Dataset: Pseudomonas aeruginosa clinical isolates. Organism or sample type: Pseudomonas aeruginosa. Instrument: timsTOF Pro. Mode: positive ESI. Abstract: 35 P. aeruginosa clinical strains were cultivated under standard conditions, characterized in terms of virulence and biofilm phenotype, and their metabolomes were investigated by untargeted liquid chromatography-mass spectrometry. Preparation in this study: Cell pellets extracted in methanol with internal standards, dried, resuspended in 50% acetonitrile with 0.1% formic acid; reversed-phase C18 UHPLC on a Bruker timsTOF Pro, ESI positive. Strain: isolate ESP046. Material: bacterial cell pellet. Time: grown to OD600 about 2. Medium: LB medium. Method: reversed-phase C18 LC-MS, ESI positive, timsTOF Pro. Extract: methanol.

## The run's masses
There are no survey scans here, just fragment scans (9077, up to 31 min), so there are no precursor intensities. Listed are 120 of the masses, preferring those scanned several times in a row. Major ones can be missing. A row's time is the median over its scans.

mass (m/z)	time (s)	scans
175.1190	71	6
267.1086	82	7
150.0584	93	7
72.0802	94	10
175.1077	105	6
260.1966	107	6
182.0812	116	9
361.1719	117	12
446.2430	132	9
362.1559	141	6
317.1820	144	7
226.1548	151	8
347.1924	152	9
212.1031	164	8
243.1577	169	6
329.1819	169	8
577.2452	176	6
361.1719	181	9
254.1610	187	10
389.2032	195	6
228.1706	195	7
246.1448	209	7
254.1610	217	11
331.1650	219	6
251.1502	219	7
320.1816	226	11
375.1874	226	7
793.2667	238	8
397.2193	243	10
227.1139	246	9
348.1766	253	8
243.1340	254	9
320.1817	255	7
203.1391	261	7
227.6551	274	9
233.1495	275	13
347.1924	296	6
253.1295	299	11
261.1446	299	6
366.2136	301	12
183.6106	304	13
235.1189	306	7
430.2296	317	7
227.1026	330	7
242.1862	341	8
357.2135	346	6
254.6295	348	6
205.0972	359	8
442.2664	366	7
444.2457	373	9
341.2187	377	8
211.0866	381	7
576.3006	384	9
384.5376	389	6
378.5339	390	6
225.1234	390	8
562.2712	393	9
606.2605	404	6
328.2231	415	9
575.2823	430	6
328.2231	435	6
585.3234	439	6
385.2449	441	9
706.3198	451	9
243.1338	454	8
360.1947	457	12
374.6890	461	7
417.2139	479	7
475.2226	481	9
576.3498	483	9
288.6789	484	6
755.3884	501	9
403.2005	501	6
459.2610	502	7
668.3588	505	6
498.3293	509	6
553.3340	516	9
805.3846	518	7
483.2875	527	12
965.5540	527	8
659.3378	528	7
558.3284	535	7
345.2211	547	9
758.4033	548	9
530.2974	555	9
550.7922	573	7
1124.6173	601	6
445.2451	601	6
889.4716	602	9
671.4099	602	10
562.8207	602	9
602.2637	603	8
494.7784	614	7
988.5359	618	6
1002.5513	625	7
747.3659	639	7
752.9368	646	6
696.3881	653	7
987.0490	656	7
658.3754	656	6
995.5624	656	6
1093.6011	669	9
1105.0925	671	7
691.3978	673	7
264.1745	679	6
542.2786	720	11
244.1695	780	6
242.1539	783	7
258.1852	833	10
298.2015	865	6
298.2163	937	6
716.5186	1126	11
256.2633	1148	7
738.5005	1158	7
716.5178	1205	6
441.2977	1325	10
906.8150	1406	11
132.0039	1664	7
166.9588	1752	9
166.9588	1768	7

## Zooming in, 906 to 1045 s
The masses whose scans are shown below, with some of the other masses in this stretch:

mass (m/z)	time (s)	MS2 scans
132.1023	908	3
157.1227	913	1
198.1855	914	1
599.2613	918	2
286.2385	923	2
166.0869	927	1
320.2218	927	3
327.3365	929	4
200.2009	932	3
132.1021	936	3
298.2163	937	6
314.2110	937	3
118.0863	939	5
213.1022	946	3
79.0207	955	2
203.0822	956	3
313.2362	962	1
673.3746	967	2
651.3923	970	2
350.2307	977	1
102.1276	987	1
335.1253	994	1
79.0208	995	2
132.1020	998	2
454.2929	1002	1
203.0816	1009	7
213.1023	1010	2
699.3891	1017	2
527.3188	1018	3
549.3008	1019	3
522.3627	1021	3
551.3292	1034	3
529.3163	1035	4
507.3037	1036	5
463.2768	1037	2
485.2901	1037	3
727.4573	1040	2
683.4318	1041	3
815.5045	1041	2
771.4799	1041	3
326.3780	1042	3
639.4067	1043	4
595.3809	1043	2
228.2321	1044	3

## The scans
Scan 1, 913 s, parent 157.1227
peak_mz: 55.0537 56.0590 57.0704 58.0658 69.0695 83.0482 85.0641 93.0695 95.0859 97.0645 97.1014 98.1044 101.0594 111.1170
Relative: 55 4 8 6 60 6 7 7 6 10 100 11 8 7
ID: Ion C9H17O2+, likely [M+H]+ of C9H16O2; structure open. Confidence 0.88. Likely class: Lactones.
Peak assignments: 55.0537 C4H7+; 57.0704 C4H9+; 69.0695 C5H9+ loss of C4H8O2; 83.0482 C5H7O+ loss of C4H10O; 85.0641 C5H9O+ loss of C4H8O; 93.0695 C7H9+; 95.0859 C7H11+ loss of C2H6O2; 97.0645 C6H9O+ loss of C3H8O; 97.1014 C7H13+ loss of C2H4O2; 101.0594 C5H9O2+ loss of C4H8; 111.1170 C8H15+ loss of CH2O2

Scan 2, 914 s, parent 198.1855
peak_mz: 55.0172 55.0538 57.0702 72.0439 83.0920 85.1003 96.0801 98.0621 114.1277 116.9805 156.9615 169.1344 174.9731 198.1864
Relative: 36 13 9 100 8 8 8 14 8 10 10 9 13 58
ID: Ion C12H24NO+, likely [M+H]+ of C12H23NO; structure open. Confidence 0.86.
Structure candidates for C12H23NO [M+H]+, most likely first: Azacyclotridecan-2-one, O=C1CCCCCCCCCCCN1, p=0.07; N-(2,4-dimethylheptan-4-yl)prop-2-enamide, C=CC(=O)NC(C)(CCC)CC(C)C, p=0.05; not listed, p=0.88
Peak assignments: 55.0172 C3H3O+; 55.0538 C4H7+; 57.0702 C4H9+; 72.0439 C3H6NO+; 85.1003 C6H13+; 96.0801 C6H10N+; 114.1277 C7H16N+ loss of C5H8O; 198.1864 C12H24NO+ (precursor)

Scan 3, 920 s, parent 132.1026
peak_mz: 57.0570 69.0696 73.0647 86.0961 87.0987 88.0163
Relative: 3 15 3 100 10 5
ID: [M+H]+ of C6H13NO2; a weak lead is Isoleucine, CCC(C)C(N)C(=O)O or something close to it. Confidence 0.55. Likely class: Carboxylic acids and derivatives.
Peak assignments: 69.0696 C5H9+ loss of CH5NO2; 86.0961 C5H12N+ loss of CH2O2

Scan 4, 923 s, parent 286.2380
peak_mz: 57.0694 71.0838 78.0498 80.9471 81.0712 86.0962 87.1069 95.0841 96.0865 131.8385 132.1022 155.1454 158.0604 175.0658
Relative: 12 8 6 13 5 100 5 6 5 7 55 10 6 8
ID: [M+H]+ of C16H31NO3; a weak lead is 2-(decanoylamino)hexanoic acid, CCCCCCCCCC(=O)NC(CCCC)C(=O)O or something close to it. Confidence 0.50. Likely class: Carboxylic acids and derivatives. A better scan would help confirm this.
Peak assignments: 57.0694 C4H9+; 86.0962 C5H12N+; 132.1022 C6H14NO2+

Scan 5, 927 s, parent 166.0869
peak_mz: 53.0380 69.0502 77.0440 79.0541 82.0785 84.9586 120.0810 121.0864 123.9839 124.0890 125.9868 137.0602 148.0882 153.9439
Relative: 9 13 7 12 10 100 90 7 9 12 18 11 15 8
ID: Tentative composition C9H12NO2+. A better scan would help confirm this. Much of the strong signal is not assigned to this ion.

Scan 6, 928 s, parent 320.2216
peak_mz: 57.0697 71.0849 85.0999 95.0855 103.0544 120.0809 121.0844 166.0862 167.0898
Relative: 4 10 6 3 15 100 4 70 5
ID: Phe-C10:0, C19H29NO3, [M+H]+, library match (level 2). SMILES CCCCCCCCCC(=O)NC(Cc1ccccc1)C(=O)O.
Peak assignments: 57.0697 C4H9+; 71.0849 C5H11+; 95.0855 C7H11+; 103.0544 C8H7+; 120.0809 C8H10N+ phenylalanine immonium; 166.0862 C9H12NO2+

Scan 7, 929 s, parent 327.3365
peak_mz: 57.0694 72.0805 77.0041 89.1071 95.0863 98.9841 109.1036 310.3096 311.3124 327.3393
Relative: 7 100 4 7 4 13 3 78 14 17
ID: C20H42N2O, [M+H]+: palmitoylputrescine or an isomer (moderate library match). CCCCCCCCCCCCCCCC(=O)NCCCCN Chain isomers are possible. Class: Lipids and lipid-like molecules / Fatty Acyls.
Peak assignments: 57.0694 C4H9+; 72.0805 C4H10N+; 89.1071 C4H13N2+; 95.0863 C7H11+; 310.3096 C20H40NO+ loss of NH3; 327.3393 C20H43N2O+ (precursor)

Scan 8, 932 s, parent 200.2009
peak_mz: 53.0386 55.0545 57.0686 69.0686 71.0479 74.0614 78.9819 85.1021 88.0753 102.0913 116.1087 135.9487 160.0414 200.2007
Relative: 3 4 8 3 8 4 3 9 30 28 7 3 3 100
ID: Ion C12H26NO+, likely [M+H]+ of C12H25NO; structure open. Confidence 0.99.
Structure candidates for C12H25NO [M+H]+, most likely first: Dodecanamide, CCCCCCCCCCCC(N)=O, p=0.47; not listed, p=0.53
Peak assignments: 53.0386 C4H5+; 55.0545 C4H7+; 85.1021 C6H13+; 88.0753 C4H10NO+; 102.0913 C5H12NO+ loss of C7H14; 200.2007 C12H26NO+ (precursor)

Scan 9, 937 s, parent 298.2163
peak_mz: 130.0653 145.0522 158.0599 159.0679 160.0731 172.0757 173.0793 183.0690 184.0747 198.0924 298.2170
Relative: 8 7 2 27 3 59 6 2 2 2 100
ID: Ion C20H28NO+, likely [M+H]+ of C20H27NO; structure open. Confidence 0.99. Likely class: Quinolines and derivatives.
Structure candidates for C20H27NO [M+H]+, most likely first: 2-[(Z)-undec-4-enyl]-1H-quinolin-4-one, CCCCCCC=CCCCc1cc(=O)c2ccccc2[nH]1, p=0.22; not listed, p=0.78
Peak assignments: 130.0653 C9H8N+; 145.0522 C9H7NO+•; 159.0679 C10H9NO+•; 172.0757 C11H10NO+; 298.2170 C20H28NO+ (precursor)

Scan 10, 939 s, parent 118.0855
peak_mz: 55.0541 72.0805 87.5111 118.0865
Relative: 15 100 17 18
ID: Ion formula C5H12NO2+; adduct and structure open. Confidence 1.00. Likely class: Carboxylic acids and derivatives.
Peak assignments: 55.0541 C4H7+ loss of CH5NO2; 72.0805 C4H10N+ loss of CH2O2; 118.0865 C5H12NO2+ (precursor)

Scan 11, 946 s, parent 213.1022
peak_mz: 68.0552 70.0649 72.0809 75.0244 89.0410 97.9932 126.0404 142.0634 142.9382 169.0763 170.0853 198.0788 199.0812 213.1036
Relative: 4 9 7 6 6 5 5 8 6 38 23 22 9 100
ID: Ion C13H13N2O+, likely [M+H]+ of C13H12N2O; structure open.

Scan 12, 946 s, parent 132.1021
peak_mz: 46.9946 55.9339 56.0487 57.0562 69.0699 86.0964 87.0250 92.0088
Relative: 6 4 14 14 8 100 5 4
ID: Ion C6H14NO2+, likely [M+H]+ of C6H13NO2; structure open. Confidence 0.93. Likely class: Carboxylic acids and derivatives. A better scan would help confirm this.
Structure candidates for C6H13NO2 [M+H]+, most likely first: Leucine, CC(C)CC(N)C(=O)O, p=0.47; Isoleucine, CCC(C)C(N)C(=O)O, p=0.07; not listed, p=0.46
Peak assignments: 56.0487 C3H6N+ loss of C3H8O2; 69.0699 C5H9+ loss of CH5NO2; 86.0964 C5H12N+ loss of CH2O2

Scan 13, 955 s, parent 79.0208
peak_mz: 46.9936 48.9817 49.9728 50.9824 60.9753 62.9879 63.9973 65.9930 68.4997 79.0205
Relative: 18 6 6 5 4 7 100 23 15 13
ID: [M+H]+ of C2H6OS, probably Dimethyl sulfoxide, C[S+](C)[O-]. A better scan would help confirm this. Confidence 0.73.
Structure candidates for C2H6OS [M+H]+, most likely first: Dimethyl sulfoxide, C[S+](C)[O-], p=0.73; not listed, p=0.27

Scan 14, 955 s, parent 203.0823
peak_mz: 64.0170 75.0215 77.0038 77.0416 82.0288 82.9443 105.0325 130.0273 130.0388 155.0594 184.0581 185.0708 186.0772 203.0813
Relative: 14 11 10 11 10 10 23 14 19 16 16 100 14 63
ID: [M+H]+ of C11H10N2O2; best candidate, uncertain: Vasicinone, O=c1c2ccccc2nc2n1CCC2O.

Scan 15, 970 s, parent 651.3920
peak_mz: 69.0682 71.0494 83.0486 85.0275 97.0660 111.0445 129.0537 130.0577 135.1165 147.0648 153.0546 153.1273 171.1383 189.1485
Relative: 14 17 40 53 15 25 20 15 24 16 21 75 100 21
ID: By mass alone: 171.1383 C10H19O2+, 153.1273 C10H17O+, 153.0546 C8H9O3+, 135.1165 C10H15+, 111.0445 C6H7O2+, 71.0494 C4H7O+.

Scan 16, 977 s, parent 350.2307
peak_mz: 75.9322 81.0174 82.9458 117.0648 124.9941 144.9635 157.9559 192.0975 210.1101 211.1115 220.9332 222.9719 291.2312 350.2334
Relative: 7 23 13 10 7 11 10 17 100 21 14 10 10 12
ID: Tentative composition C18H33NNaO4+. A better scan would help confirm this. Confidence 0.77.
Peak assignments: 210.1101 C9H17NNaO3+; 350.2334 C18H33NNaO4+ (precursor)

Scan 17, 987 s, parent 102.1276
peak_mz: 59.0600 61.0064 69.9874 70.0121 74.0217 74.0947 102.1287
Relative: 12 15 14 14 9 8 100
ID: Tentative composition C6H16N+.

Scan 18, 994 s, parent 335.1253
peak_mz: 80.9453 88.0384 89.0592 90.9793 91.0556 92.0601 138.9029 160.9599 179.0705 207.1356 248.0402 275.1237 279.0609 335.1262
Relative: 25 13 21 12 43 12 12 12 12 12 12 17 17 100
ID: Tentative composition C19H20NaO4+. A better scan would help confirm this.

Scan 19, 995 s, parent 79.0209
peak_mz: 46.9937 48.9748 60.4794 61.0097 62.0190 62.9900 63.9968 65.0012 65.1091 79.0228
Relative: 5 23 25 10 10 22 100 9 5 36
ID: [M+H]+ of C2H6OS, probably Dimethyl sulfoxide, C[S+](C)[O-]. A better scan would help confirm this. Confidence 0.84.
Structure candidates for C2H6OS [M+H]+, most likely first: Dimethyl sulfoxide, C[S+](C)[O-], p=0.84; not listed, p=0.16
Peak assignments: 48.9748 HOS+ loss of C2H6; 62.9900 CH3OS+ loss of CH4

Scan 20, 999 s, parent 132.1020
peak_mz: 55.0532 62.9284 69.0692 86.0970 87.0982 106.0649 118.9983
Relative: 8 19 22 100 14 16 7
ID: Ion C6H14NO2+, likely [M+H]+ of C6H13NO2; structure open. Confidence 0.95. Likely class: Carboxylic acids and derivatives.
Structure candidates for C6H13NO2 [M+H]+, most likely first: Leucine, CC(C)CC(N)C(=O)O, p=0.19; Isoleucine, CCC(C)C(N)C(=O)O, p=0.13; not listed, p=0.68
Peak assignments: 69.0692 C5H9+ loss of CH5NO2; 86.0970 C5H12N+ loss of CH2O2

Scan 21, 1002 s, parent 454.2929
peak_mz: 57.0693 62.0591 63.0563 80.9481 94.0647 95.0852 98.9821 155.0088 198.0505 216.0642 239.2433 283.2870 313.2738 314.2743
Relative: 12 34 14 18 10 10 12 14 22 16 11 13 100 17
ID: LPE 16:0, C21H44NO7P, [M+H]+; lysophosphatidylethanolamine by its class-specific fragments.
Peak assignments: 57.0693 C4H9+; 62.0591 C2H8NO+; 94.0647 C6H8N+; 95.0852 C7H11+; 216.0642 C5H15NO6P+; 313.2738 C19H37O3+

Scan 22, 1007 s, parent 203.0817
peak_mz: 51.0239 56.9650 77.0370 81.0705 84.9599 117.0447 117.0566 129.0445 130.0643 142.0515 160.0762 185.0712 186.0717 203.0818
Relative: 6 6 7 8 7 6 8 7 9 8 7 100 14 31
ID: Ion C11H11N2O2+, likely [M+H]+ of C11H10N2O2; structure open. Confidence 0.97.
Structure candidates for C11H10N2O2 [M+H]+, most likely first: Vasicinone, O=c1c2ccccc2nc2n1CCC2O, p=0.35; not listed, p=0.65
Peak assignments: 51.0239 C4H3+; 117.0447 C7H5N2+ loss of C4H6O2; 129.0445 C8H5N2+ loss of C3H6O2; 130.0643 C9H8N+ loss of C2H3NO2; 160.0762 C10H10NO+ loss of HNCO; 185.0712 C11H9N2O+ loss of H2O; 203.0818 C11H11N2O2+ (precursor)

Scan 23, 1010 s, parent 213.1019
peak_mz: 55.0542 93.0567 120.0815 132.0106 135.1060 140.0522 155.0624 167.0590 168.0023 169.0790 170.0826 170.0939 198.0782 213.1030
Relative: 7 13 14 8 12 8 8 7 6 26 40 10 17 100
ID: Ion C13H13N2O+, likely [M+H]+ of C13H12N2O; structure open.

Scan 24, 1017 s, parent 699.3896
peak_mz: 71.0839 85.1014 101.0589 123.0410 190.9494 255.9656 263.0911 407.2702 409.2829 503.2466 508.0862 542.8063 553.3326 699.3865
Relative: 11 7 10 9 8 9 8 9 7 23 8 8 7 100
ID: Mass differences fit C6H10O4 to 553.3326. By mass alone: 85.1014 C6H13+.

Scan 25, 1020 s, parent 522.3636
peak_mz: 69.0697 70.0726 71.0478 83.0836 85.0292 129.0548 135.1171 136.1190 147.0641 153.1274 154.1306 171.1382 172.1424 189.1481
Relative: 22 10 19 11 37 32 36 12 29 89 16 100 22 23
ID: [M+NH4]+ of C26H48O9; a weak lead is Rha-C10-C10, CCCCCCCC(CC(=O)O)OC(=O)CC(CCCCCCC)OC1OC(C)C(O)C(O)C1O or something close to it. Confidence 0.51. Likely class: Fatty Acyls.
Peak assignments: 69.0697 C5H9+; 85.0292 C4H5O2+; 129.0548 C6H9O3+; 135.1171 C10H15+; 153.1274 C10H17O+; 171.1382 C10H19O2+; 189.1481 C10H21O3+

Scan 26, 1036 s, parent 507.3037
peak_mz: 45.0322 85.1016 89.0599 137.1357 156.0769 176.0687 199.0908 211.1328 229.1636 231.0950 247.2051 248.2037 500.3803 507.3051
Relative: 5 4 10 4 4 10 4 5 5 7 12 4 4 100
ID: By mass alone: 156.0769 C6H10N3O2+, 89.0599 C4H9O2+, 85.1016 C6H13+. Commonly read as 89.0599 (polyethylene glycol unit), though other structures fit.

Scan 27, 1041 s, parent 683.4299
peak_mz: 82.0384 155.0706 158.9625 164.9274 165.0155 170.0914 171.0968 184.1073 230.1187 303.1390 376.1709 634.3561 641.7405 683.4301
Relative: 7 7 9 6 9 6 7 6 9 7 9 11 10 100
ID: By mass alone: 155.0706 C8H11O3+.

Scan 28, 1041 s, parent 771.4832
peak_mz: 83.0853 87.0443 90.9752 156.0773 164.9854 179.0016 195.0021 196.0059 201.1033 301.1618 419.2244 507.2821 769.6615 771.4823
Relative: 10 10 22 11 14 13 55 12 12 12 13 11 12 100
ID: By mass alone: 87.0443 C4H7O2+, 83.0853 C6H11+.

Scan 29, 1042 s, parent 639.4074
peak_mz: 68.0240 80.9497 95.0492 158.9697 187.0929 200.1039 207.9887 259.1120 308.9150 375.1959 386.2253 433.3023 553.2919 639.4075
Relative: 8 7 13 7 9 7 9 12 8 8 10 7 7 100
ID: Tentative composition C33H60NaO10+. A better scan would help confirm this.

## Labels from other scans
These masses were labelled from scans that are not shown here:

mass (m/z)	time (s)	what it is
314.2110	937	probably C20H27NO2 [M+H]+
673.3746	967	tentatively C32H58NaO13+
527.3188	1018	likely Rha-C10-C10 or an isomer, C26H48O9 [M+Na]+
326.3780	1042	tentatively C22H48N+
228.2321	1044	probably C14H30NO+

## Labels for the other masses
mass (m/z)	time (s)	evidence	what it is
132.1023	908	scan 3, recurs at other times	tentatively Isoleucine or an isomer, C6H13NO2 [M+H]+ (perhaps background, or a peak's tail)
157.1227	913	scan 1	probably C9H16O2 [M+H]+
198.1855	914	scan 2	probably C12H23NO [M+H]+
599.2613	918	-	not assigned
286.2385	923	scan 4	tentatively 2-(decanoylamino)hexanoic acid or an isomer, C16H31NO3 [M+H]+
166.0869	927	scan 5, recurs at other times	tentatively C9H12NO2+ (the spectrum may be mixed) (perhaps background, or a peak's tail)
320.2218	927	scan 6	putatively Phe-C10:0, C19H29NO3 [M+H]+
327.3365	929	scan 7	tentatively palmitoylputrescine or an isomer, C20H42N2O [M+H]+
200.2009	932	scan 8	probably C12H25NO [M+H]+
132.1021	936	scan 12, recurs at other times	probably C6H13NO2 [M+H]+ (perhaps background, or a peak's tail)
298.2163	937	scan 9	probably C20H27NO [M+H]+
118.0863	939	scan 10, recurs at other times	C5H12NO2+ (perhaps background, or a peak's tail)
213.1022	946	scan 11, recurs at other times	probably C13H12N2O [M+H]+ (perhaps background, or a peak's tail)
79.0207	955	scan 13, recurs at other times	likely Dimethyl sulfoxide, C2H6OS [M+H]+, usually a lab contaminant (perhaps background, or a peak's tail)
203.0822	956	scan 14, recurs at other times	tentatively Vasicinone, C11H10N2O2 [M+H]+ (perhaps background, or a peak's tail)
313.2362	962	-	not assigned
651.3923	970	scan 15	not assigned
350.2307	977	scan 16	tentatively C18H33NNaO4+
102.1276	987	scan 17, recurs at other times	tentatively C6H16N+ (perhaps background, or a peak's tail)
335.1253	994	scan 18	tentatively C19H20NaO4+
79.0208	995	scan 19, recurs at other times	likely Dimethyl sulfoxide, C2H6OS [M+H]+, usually a lab contaminant (perhaps background, or a peak's tail)
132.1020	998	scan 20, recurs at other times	probably C6H13NO2 [M+H]+ (perhaps background, or a peak's tail)
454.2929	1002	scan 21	LPE 16:0, C21H44NO7P [M+H]+
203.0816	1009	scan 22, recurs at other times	probably C11H10N2O2 [M+H]+ (perhaps background, or a peak's tail)
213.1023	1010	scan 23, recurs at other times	probably C13H12N2O [M+H]+ (perhaps background, or a peak's tail)
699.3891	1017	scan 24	not assigned
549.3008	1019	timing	probably [M+2Na-H]+ of the molecule that gives 527.3188 (likely Rha-C10-C10 or an isomer)
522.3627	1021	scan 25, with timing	probably [M+NH4]+ of the molecule that gives 527.3188 (likely Rha-C10-C10 or an isomer)
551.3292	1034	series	probably a PEG-type polymer or detergent, in a series with steps of C2H4O
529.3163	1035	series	probably a PEG-type polymer or detergent, in a series with steps of C2H4O
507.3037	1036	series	probably a PEG-type polymer or detergent, in a series with steps of C2H4O
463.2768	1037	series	probably a PEG-type polymer or detergent, in a series with steps of C2H4O
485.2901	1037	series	probably a PEG-type polymer or detergent, in a series with steps of C2H4O
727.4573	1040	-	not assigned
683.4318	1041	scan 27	not assigned
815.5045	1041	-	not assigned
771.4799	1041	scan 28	not assigned
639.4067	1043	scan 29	tentatively C33H60NaO10+
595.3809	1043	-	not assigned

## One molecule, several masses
- At 1018 s, 3 masses probably come from one molecule, likely Rha-C10-C10 or an isomer (C26H48O9): 527.3188 [M+Na]+, 522.3627 [M+NH4]+ and 549.3008 [M+2Na-H]+.